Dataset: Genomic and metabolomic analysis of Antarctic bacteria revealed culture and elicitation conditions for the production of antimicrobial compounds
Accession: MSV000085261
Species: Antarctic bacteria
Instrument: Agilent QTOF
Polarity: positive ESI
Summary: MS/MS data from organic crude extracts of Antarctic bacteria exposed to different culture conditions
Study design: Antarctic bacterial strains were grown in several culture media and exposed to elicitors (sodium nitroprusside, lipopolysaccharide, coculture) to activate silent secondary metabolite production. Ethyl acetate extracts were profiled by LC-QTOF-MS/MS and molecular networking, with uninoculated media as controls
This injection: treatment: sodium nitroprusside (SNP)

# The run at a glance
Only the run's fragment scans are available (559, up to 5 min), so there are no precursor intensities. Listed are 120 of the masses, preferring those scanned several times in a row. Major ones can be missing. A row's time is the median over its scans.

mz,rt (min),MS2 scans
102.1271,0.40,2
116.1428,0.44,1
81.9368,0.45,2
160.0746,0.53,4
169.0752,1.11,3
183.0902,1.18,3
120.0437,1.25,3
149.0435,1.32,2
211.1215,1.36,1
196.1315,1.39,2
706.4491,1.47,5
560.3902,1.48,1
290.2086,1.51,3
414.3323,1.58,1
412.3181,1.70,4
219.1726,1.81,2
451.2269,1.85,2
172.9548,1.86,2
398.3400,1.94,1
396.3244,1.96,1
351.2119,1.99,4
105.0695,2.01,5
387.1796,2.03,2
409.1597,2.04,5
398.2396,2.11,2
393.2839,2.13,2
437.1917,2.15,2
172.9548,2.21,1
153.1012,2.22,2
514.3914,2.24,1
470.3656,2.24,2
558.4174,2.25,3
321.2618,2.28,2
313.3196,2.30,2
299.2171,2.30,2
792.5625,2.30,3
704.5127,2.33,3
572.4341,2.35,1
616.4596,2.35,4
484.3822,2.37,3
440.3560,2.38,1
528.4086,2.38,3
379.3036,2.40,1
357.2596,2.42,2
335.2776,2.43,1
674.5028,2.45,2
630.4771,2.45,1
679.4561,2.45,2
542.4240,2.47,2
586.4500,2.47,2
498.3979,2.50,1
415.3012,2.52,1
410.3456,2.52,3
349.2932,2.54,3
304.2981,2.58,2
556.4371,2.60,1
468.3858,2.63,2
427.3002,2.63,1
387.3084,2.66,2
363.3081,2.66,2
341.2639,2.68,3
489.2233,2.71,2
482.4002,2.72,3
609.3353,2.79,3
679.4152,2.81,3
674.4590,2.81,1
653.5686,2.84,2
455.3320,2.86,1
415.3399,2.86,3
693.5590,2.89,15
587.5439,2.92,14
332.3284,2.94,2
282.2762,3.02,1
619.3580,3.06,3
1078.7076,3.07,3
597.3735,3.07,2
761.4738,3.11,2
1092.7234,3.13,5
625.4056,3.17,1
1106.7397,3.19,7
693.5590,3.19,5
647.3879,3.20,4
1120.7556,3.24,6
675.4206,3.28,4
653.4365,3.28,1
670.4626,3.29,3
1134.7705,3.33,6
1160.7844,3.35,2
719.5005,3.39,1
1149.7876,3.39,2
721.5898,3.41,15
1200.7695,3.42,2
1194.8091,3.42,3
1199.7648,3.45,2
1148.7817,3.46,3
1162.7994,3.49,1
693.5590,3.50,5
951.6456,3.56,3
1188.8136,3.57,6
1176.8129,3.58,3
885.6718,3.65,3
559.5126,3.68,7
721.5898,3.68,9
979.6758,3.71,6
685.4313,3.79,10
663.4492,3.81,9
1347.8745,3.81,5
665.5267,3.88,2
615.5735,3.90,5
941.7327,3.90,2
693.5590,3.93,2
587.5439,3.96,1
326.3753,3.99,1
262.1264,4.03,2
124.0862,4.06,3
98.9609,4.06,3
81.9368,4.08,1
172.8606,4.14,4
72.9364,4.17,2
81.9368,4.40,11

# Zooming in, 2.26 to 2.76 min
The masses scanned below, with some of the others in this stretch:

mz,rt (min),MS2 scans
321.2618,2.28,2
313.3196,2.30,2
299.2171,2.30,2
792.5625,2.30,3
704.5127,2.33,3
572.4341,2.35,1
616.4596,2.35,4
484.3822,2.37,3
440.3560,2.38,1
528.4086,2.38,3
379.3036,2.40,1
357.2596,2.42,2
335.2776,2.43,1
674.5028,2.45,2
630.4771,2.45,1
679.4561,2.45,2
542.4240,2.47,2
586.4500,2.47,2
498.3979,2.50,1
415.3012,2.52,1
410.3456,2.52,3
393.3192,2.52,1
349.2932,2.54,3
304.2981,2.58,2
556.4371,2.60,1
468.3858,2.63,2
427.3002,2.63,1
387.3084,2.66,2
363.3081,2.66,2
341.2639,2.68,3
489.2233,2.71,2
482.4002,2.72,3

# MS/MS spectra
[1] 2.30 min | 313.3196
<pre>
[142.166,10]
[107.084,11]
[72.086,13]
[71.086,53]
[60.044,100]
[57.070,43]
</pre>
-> Likely formula C19H40N2O ([M+H]+, ion C19H41N2O+). (p = 0.74).
Assigned peaks: m/z 57.070 C4H9+ | m/z 60.044 C2H6NO+ | m/z 71.086 C5H11+ | m/z 107.084 C8H11+

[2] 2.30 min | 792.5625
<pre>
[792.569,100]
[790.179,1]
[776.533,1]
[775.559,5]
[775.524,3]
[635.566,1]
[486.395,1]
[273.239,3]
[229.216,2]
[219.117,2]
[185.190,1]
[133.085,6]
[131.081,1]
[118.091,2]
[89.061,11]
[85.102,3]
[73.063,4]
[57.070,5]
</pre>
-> Likely formula C38H78O15 ([M+NH4]+, ion C38H82NO15+). A better scan would help confirm this. (p = 0.70).
Assigned peaks: m/z 57.070 C4H9+ | m/z 73.063 C4H9O+ | m/z 85.102 C6H13+ | m/z 89.061 C4H9O2+ | m/z 133.085 C6H13O3+ | m/z 185.190 C12H25O+ | m/z 219.117 C17H15+ | m/z 229.216 C14H29O2+ | m/z 273.239 C16H33O3+ | m/z 776.533 C37H78NO15+ (loss of CH4) | m/z 792.569 C38H82NO15+ (precursor)
Ranked candidates for C38H78O15 [M+NH4]+: CCCCCCCCCCOCCOCCOCCOCCOCCOCCOCCOCCOCCOCCOCCOCCOCCOCCO (29%) | something else (71%)

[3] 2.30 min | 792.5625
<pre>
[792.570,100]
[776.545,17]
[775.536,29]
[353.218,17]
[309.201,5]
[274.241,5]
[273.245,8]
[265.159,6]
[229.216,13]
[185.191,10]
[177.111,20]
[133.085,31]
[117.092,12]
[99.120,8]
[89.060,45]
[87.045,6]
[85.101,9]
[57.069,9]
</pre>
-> Likely formula C38H78O15 ([M+NH4]+, ion C38H82NO15+). (p = 0.87). Class: Organooxygen compounds.
Assigned peaks: m/z 57.069 C4H9+ | m/z 85.101 C6H13+ | m/z 87.045 C4H7O2+ | m/z 89.060 C4H9O2+ | m/z 133.085 C6H13O3+ | m/z 177.111 C8H17O4+ | m/z 229.216 C14H29O2+ | m/z 265.159 C19H21O+ | m/z 353.218 C16H33O8+ | m/z 775.536 C38H79O15+ (loss of NH3) | m/z 792.570 C38H82NO15+ (precursor)
Ranked candidates for C38H78O15 [M+NH4]+: CCCCCCCCCCOCCOCCOCCOCCOCCOCCOCCOCCOCCOCCOCCOCCOCCOCCO (49%) | something else (51%)

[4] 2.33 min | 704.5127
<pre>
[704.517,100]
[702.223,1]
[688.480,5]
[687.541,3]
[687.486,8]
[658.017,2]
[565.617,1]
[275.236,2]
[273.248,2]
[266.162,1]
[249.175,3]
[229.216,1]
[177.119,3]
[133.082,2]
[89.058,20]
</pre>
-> Best ion formula, uncertain: C34H74NO13+.

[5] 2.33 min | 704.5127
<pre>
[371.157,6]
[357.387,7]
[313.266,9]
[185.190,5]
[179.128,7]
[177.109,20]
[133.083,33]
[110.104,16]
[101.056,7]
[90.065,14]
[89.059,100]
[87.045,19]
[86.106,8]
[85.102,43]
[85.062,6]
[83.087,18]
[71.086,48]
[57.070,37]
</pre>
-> [M+NH4]+ of C34H70O13; a weak lead is CCCCCCCCCCOCCOCCOCCOCCOCCOCCOCCOCCOCCOCCOCCOCCO or something close to it. (p = 0.55). Class: Organooxygen compounds.
Assigned peaks: m/z 57.070 C4H9+ | m/z 71.086 C5H11+ | m/z 85.102 C6H13+ | m/z 87.045 C4H7O2+ | m/z 89.059 C4H9O2+ | m/z 179.128 C8H19O4+ | m/z 185.190 C12H25O+

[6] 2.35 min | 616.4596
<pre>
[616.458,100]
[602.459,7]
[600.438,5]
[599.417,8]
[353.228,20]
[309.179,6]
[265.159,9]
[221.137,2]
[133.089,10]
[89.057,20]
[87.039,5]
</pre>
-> Ion formula C30H66NO11+; adduct and structure open. A better scan would help confirm this.

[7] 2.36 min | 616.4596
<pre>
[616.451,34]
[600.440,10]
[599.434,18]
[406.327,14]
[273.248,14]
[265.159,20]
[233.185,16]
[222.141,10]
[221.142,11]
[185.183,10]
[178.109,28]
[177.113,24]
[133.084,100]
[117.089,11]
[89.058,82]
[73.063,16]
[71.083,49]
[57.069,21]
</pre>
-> Best ion formula, uncertain: C30H66NO11+. (p = 0.87). Class: Organooxygen compounds.
Assigned peaks: m/z 57.069 C4H9+ | m/z 89.058 C4H9O2+ | m/z 117.089 C6H13O2+ | m/z 133.084 C6H13O3+ | m/z 265.159 C19H21O+ | m/z 599.434 C30H63O11+ (loss of NH3)

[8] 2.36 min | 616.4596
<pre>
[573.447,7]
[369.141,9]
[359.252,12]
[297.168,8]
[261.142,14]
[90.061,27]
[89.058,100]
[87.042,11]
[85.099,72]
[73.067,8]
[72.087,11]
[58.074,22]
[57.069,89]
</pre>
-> Likely formula C30H62O11 ([M+NH4]+, ion C30H66NO11+). Much of the strong signal is not assigned to this ion.

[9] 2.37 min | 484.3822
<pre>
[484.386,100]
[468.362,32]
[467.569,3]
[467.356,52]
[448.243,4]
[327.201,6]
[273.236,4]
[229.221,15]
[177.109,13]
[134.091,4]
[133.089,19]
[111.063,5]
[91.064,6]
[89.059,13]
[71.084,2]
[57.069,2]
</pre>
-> Best ion formula, uncertain: C24H54NO8+. A better scan would help confirm this. (p = 0.72).
Assigned peaks: m/z 57.069 C4H9+ | m/z 71.084 C5H11+ | m/z 89.059 C4H9O2+ | m/z 327.201 C14H31O8+ (loss of C10H23N) | m/z 467.356 C24H51O8+ (loss of NH3) | m/z 484.386 C24H54NO8+ (precursor)

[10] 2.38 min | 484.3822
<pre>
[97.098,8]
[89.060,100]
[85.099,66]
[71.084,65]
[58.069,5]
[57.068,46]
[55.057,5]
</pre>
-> Likely formula C24H50O8 ([M+NH4]+, ion C24H54NO8+). (p = 0.89). Class: Organooxygen compounds. A better scan would help confirm this.
Assigned peaks: m/z 71.084 C5H11+ | m/z 89.060 C4H9O2+
Ranked candidates for C24H50O8 [M+NH4]+: CCCCCCCCCCOCCOCCOCCOCCOCCOCCOCCO (39%) | something else (61%)

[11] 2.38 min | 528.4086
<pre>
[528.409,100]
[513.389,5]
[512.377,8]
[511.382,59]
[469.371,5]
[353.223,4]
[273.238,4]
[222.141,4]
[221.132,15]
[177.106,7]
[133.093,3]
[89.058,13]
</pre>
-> [M+NH4]+ of C26H54O9; a weak lead is CCCCCCCCCCOCCOCCOCCOCCOCCOCCOCCOCCO or something close to it. A better scan would help confirm this. (p = 0.60).
Assigned peaks: m/z 221.132 C17H17+ | m/z 511.382 C26H55O9+ (loss of NH3) | m/z 512.377 C25H54NO9+ (loss of CH4) | m/z 528.409 C26H58NO9+ (precursor)

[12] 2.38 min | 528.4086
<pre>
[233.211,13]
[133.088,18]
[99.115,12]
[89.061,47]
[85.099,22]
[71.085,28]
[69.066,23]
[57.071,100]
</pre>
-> [M+NH4]+ of C26H54O9; a weak lead is CCCCCCCCCCOCCOCCOCCOCCOCCOCCOCCOCCO or something close to it. (p = 0.60). Class: Organooxygen compounds.
Assigned peaks: m/z 57.071 C4H9+ | m/z 71.085 C5H11+ | m/z 233.211 C13H29O3+

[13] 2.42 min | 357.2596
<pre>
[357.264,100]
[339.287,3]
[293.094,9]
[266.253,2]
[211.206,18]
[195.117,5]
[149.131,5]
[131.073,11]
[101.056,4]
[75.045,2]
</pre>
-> Likely formula C20H36O5 ([M+H]+, ion C20H37O5+). A better scan would help confirm this. (p = 0.77).
Assigned peaks: m/z 75.045 C3H7O2+ | m/z 149.131 C11H17+ | m/z 195.117 C15H15+ | m/z 211.206 C14H27O+ (loss of C6H10O4) | m/z 357.264 C20H37O5+ (precursor)

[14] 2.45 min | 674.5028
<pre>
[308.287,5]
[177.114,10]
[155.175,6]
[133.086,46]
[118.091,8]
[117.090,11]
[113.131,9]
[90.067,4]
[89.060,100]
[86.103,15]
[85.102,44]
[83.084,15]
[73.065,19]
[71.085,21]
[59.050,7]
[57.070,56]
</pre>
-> [M+NH4]+ of C33H68O12; a weak lead is CCCCCCCCCCCOCCOCCOCCOCCOCCOCCOCCOCCOCCOCCOCCO or something close to it. (p = 0.63). Class: Organooxygen compounds.
Assigned peaks: m/z 57.070 C4H9+ | m/z 59.050 C3H7O+ | m/z 71.085 C5H11+ | m/z 73.065 C4H9O+ | m/z 83.084 C6H11+ | m/z 85.102 C6H13+ | m/z 89.060 C4H9O2+ | m/z 113.131 C8H17+ | m/z 117.090 C6H13O2+ | m/z 133.086 C6H13O3+

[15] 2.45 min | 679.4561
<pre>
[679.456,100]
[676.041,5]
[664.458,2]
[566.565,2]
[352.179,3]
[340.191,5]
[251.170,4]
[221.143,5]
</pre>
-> Elutes with scan 14, and together they fit one molecule, C33H68O12, as [M+NH4]+ there and [M+Na]+ here. That would make the ion C33H68NaO12+.

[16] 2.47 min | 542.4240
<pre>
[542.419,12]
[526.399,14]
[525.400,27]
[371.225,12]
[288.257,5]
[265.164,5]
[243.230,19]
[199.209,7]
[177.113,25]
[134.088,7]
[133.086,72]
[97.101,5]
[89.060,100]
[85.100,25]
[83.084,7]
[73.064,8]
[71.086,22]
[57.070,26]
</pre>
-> [M+NH4]+ of C27H56O9; a weak lead is CCCCCCCCCCCOCCOCCOCCOCCOCCOCCOCCOCCO or something close to it. (p = 0.58). Class: Organooxygen compounds.
Assigned peaks: m/z 57.070 C4H9+ | m/z 71.086 C5H11+ | m/z 73.064 C4H9O+ | m/z 83.084 C6H11+ | m/z 85.100 C6H13+ | m/z 89.060 C4H9O2+ | m/z 97.101 C7H13+ | m/z 133.086 C6H13O3+ | m/z 177.113 C8H17O4+ | m/z 243.230 C15H31O2+ | m/z 265.164 C12H25O6+ | m/z 371.225 C16H35O9+ (loss of C11H25N) | m/z 525.400 C27H57O9+ (loss of NH3) | m/z 542.419 C27H60NO9+ (precursor)

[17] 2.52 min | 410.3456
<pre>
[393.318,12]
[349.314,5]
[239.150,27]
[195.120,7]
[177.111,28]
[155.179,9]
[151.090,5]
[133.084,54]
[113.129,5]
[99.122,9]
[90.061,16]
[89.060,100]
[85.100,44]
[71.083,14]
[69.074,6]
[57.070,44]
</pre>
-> [M+NH4]+ of C21H44O6; a weak lead is 2-[2-[2-[2-(2-undecoxyethoxy)ethoxy]ethoxy]ethoxy]ethanol, CCCCCCCCCCCOCCOCCOCCOCCOCCO or something close to it. (p = 0.56). Class: Organooxygen compounds.
Assigned peaks: m/z 57.070 C4H9+ | m/z 85.100 C6H13+ | m/z 155.179 C11H23+ | m/z 195.120 C8H19O5+ | m/z 239.150 C10H23O6+ (loss of C11H25N) | m/z 393.318 C21H45O6+ (loss of NH3)

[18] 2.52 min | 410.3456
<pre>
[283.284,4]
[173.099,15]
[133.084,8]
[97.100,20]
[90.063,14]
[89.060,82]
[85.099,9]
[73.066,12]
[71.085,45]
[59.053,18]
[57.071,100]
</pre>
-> [M+NH4]+ of C21H44O6; a weak lead is 2-[2-[2-[2-(2-undecoxyethoxy)ethoxy]ethoxy]ethoxy]ethanol, CCCCCCCCCCCOCCOCCOCCOCCOCCO or something close to it. (p = 0.60). Class: Organooxygen compounds.
Assigned peaks: m/z 57.071 C4H9+ | m/z 71.085 C5H11+ | m/z 73.066 C4H9O+ | m/z 97.100 C7H13+

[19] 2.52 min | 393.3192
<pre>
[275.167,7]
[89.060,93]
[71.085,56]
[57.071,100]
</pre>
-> Elutes with scan 17, and together they fit one molecule, C21H44O6, as [M+NH4]+ there and [M+H]+ here. [M+H]+ of C21H44O6; a weak lead is 2-[2-[2-[2-(2-undecoxyethoxy)ethoxy]ethoxy]ethoxy]ethanol, CCCCCCCCCCCOCCOCCOCCOCCOCCO or something close to it. (p = 0.55). Class: Organooxygen compounds.
Assigned peaks: m/z 57.071 C4H9+ | m/z 71.085 C5H11+

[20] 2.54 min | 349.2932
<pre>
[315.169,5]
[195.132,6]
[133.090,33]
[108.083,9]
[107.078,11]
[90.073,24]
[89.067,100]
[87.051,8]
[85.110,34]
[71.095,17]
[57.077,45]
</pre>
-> Ion formula C19H41O5+; adduct and structure open. A better scan would help confirm this. Much of the strong signal is not assigned to this ion.

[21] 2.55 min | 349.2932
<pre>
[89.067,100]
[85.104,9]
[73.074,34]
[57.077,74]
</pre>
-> Ion formula C19H41O5+; adduct and structure open. A better scan would help confirm this. Much of the strong signal is not assigned to this ion.

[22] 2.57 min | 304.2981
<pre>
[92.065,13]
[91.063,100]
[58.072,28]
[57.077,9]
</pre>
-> Ion formula C21H38N+; adduct and structure open. A better scan would help confirm this. Much of the strong signal is not assigned to this ion.

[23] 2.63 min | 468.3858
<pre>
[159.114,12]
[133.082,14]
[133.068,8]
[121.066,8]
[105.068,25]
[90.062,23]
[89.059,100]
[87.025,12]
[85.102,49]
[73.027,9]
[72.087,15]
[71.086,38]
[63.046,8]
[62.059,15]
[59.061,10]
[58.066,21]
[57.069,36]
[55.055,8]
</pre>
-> Best ion formula, uncertain: C24H54NO7+. (p = 0.51).
Assigned peaks: m/z 55.055 C4H7+ | m/z 57.069 C4H9+ | m/z 71.086 C5H11+ | m/z 73.027 C3H5O2+ | m/z 85.102 C6H13+ | m/z 105.068 C8H9+

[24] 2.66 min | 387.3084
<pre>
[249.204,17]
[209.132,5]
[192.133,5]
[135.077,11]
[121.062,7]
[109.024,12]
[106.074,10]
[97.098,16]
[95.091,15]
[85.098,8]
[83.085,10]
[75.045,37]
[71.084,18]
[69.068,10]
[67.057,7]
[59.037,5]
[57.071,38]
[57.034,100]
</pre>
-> Likely formula C22H42O5 ([M+H]+, ion C22H43O5+). (p = 0.88).
Assigned peaks: m/z 57.034 C3H5O+ | m/z 57.071 C4H9+ | m/z 69.068 C5H9+ | m/z 71.084 C5H11+ | m/z 75.045 C3H7O2+ | m/z 83.085 C6H11+ | m/z 249.204 C13H29O4+ (loss of C9H14O)

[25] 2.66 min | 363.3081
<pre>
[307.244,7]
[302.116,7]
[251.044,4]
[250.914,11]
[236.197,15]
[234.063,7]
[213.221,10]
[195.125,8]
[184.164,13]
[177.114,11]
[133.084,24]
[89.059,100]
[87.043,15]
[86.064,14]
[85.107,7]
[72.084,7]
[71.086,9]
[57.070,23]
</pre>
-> [M+H]+ of C20H42O5; a weak lead is 3,6,9,12-Tetraoxatetracosan-1-ol, CCCCCCCCCCCCOCCOCCOCCOCCO or something close to it. (p = 0.51).
Assigned peaks: m/z 57.070 C4H9+ | m/z 71.086 C5H11+ | m/z 87.043 C4H7O2+ | m/z 213.221 C14H29O+ (loss of C6H14O4) | m/z 307.244 C16H35O5+ (loss of C4H8)
Ranked candidates for C20H42O5 [M+H]+: 3,6,9,12-Tetraoxatetracosan-1-ol, CCCCCCCCCCCCOCCOCCOCCOCCO (38%) | something else (62%)

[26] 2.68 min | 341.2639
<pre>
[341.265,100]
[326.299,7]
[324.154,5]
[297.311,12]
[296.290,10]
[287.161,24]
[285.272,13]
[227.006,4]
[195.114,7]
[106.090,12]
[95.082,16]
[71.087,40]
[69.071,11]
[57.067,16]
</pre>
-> Best ion formula, uncertain: C18H38NaO4+. Another ion of the same compound would help confirm this.

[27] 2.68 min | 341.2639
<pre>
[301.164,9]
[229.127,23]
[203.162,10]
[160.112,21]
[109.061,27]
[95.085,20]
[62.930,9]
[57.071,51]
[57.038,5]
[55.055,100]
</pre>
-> Likely formula C18H38O4 ([M+Na]+, ion C18H38NaO4+). Another ion of the same compound would help confirm this. (p = 0.86).
Assigned peaks: m/z 55.055 C4H7+ | m/z 57.071 C4H9+ | m/z 95.085 C7H11+ | m/z 109.061 C5H10NaO+ | m/z 203.162 C11H23O3+ (loss of C7H15NaO)

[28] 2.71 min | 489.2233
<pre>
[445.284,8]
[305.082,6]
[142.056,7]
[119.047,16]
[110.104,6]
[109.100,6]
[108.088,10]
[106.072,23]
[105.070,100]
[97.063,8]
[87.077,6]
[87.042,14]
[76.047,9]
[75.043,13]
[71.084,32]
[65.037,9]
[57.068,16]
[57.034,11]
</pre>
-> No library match. No formula scored well. By mass alone: 105.070 C8H9+, 75.043 C3H7O2+, 71.084 C5H11+, 57.034 C3H5O+.

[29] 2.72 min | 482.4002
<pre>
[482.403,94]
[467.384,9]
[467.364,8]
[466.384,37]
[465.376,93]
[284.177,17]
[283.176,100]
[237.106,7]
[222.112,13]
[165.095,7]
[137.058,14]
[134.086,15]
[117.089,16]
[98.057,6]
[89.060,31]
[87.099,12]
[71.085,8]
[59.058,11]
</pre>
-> Likely formula C25H52O7 ([M+NH4]+, ion C25H56NO7+). A better scan would help confirm this. (p = 0.79).
Assigned peaks: m/z 71.085 C5H11+ | m/z 117.089 C6H13O2+ | m/z 137.058 C8H9O2+ | m/z 283.176 C12H27O7+ (loss of C13H29N) | m/z 465.376 C25H53O7+ (loss of NH3) | m/z 482.403 C25H56NO7+ (precursor)
Ranked candidates for C25H52O7 [M+NH4]+: CCCCCCCCCCCCCOCCOCCOCCOCCOCCOCCO (9%) | CCCCCCCCCCCC(C)OCCOCCOCCOCCOCCOCCO (in silico) (5%) | something else (86%)

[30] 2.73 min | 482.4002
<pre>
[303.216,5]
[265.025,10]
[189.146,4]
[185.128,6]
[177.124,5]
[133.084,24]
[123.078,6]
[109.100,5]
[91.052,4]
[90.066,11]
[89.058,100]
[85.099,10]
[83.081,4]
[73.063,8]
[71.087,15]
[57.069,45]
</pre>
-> Likely formula C25H52O7 ([M+NH4]+, ion C25H56NO7+). (p = 0.83). Class: Organooxygen compounds. A better scan would help confirm this.
Assigned peaks: m/z 57.069 C4H9+ | m/z 71.087 C5H11+ | m/z 109.100 C8H13+
Ranked candidates for C25H52O7 [M+NH4]+: CCCCCCCCCCCCCOCCOCCOCCOCCOCCOCCO (27%) | CC(C)CCCCCCCCCCOCCOCCOCCOCCOCCOCCO (12%) | something else (61%)

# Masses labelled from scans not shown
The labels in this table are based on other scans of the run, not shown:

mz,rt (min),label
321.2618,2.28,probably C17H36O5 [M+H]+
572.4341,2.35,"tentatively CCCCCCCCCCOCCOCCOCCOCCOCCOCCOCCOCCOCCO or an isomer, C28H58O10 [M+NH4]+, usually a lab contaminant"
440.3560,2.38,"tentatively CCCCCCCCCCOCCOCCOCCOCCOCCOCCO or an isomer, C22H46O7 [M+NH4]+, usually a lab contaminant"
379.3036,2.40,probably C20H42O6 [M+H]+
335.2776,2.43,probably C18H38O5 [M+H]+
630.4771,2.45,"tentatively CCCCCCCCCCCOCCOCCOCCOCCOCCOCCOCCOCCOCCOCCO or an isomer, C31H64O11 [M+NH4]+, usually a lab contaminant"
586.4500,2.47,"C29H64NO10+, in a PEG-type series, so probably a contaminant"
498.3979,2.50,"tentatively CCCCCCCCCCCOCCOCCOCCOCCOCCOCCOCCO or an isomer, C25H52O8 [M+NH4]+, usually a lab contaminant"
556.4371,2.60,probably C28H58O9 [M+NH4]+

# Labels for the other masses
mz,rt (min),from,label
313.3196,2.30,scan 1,probably C19H40N2O [M+H]+
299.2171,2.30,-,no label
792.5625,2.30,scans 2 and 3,probably C38H78O15 [M+NH4]+
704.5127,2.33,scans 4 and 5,"tentatively CCCCCCCCCCOCCOCCOCCOCCOCCOCCOCCOCCOCCOCCOCCOCCO or an isomer, C34H70O13 [M+NH4]+, usually a lab contaminant"
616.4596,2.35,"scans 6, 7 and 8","probably C30H62O11 [M+NH4]+ (the spectrum may be mixed), in a PEG-type series, so probably a contaminant"
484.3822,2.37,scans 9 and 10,"probably C24H50O8 [M+NH4]+, in a PEG-type series, so probably a contaminant"
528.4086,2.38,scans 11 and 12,"tentatively CCCCCCCCCCOCCOCCOCCOCCOCCOCCOCCOCCO or an isomer, C26H54O9 [M+NH4]+, usually a lab contaminant"
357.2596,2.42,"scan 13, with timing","probably C20H36O5 [M+H]+, though it may just be [M+Na]+ of the molecule that gives 335.2776 (C18H38O5)"
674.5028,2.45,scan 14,"tentatively CCCCCCCCCCCOCCOCCOCCOCCOCCOCCOCCOCCOCCOCCOCCO or an isomer, C33H68O12 [M+NH4]+, usually a lab contaminant"
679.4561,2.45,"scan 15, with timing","probably [M+Na]+ of the molecule that gives 674.5028 (C33H68O12), usually a lab contaminant"
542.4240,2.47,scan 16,"tentatively CCCCCCCCCCCOCCOCCOCCOCCOCCOCCOCCOCCO or an isomer, C27H56O9 [M+NH4]+, usually a lab contaminant"
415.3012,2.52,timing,"probably [M+Na]+ of the molecule that gives 393.3192 (C21H44O6), usually a lab contaminant"
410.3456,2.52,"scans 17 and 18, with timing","probably [M+NH4]+ of the molecule that gives 393.3192 (C21H44O6), usually a lab contaminant"
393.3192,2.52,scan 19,"tentatively 2-[2-[2-[2-(2-undecoxyethoxy)ethoxy]ethoxy]ethoxy]ethanol or an isomer, C21H44O6 [M+H]+, usually a lab contaminant"
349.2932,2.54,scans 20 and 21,probably C19H41O5+ (the spectrum may be mixed)
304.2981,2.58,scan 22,probably C21H38N+ (the spectrum may be mixed)
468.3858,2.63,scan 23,tentatively C24H54NO7+
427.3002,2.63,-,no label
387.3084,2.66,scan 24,probably C22H42O5 [M+H]+
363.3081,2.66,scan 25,"tentatively 3,6,9,12-Tetraoxatetracosan-1-ol or an isomer, C20H42O5 [M+H]+, usually a lab contaminant"
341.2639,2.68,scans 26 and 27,probably C18H38O4 [M+Na]+
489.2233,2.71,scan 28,no label
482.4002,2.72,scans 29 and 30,probably C25H52O7 [M+NH4]+

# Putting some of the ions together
- At 2.45 min, 2 masses probably come from one molecule, tentatively CCCCCCCCCCCOCCOCCOCCOCCOCCOCCOCCOCCOCCOCCOCCO or an isomer (C33H68O12), usually a lab contaminant: 674.5028 [M+NH4]+ and 679.4561 [M+Na]+.
- At 2.52 min, 3 masses probably come from one molecule, tentatively 2-[2-[2-[2-(2-undecoxyethoxy)ethoxy]ethoxy]ethoxy]ethanol or an isomer (C21H44O6), usually a lab contaminant: 393.3192 [M+H]+, 415.3012 [M+Na]+ and 410.3456 [M+NH4]+.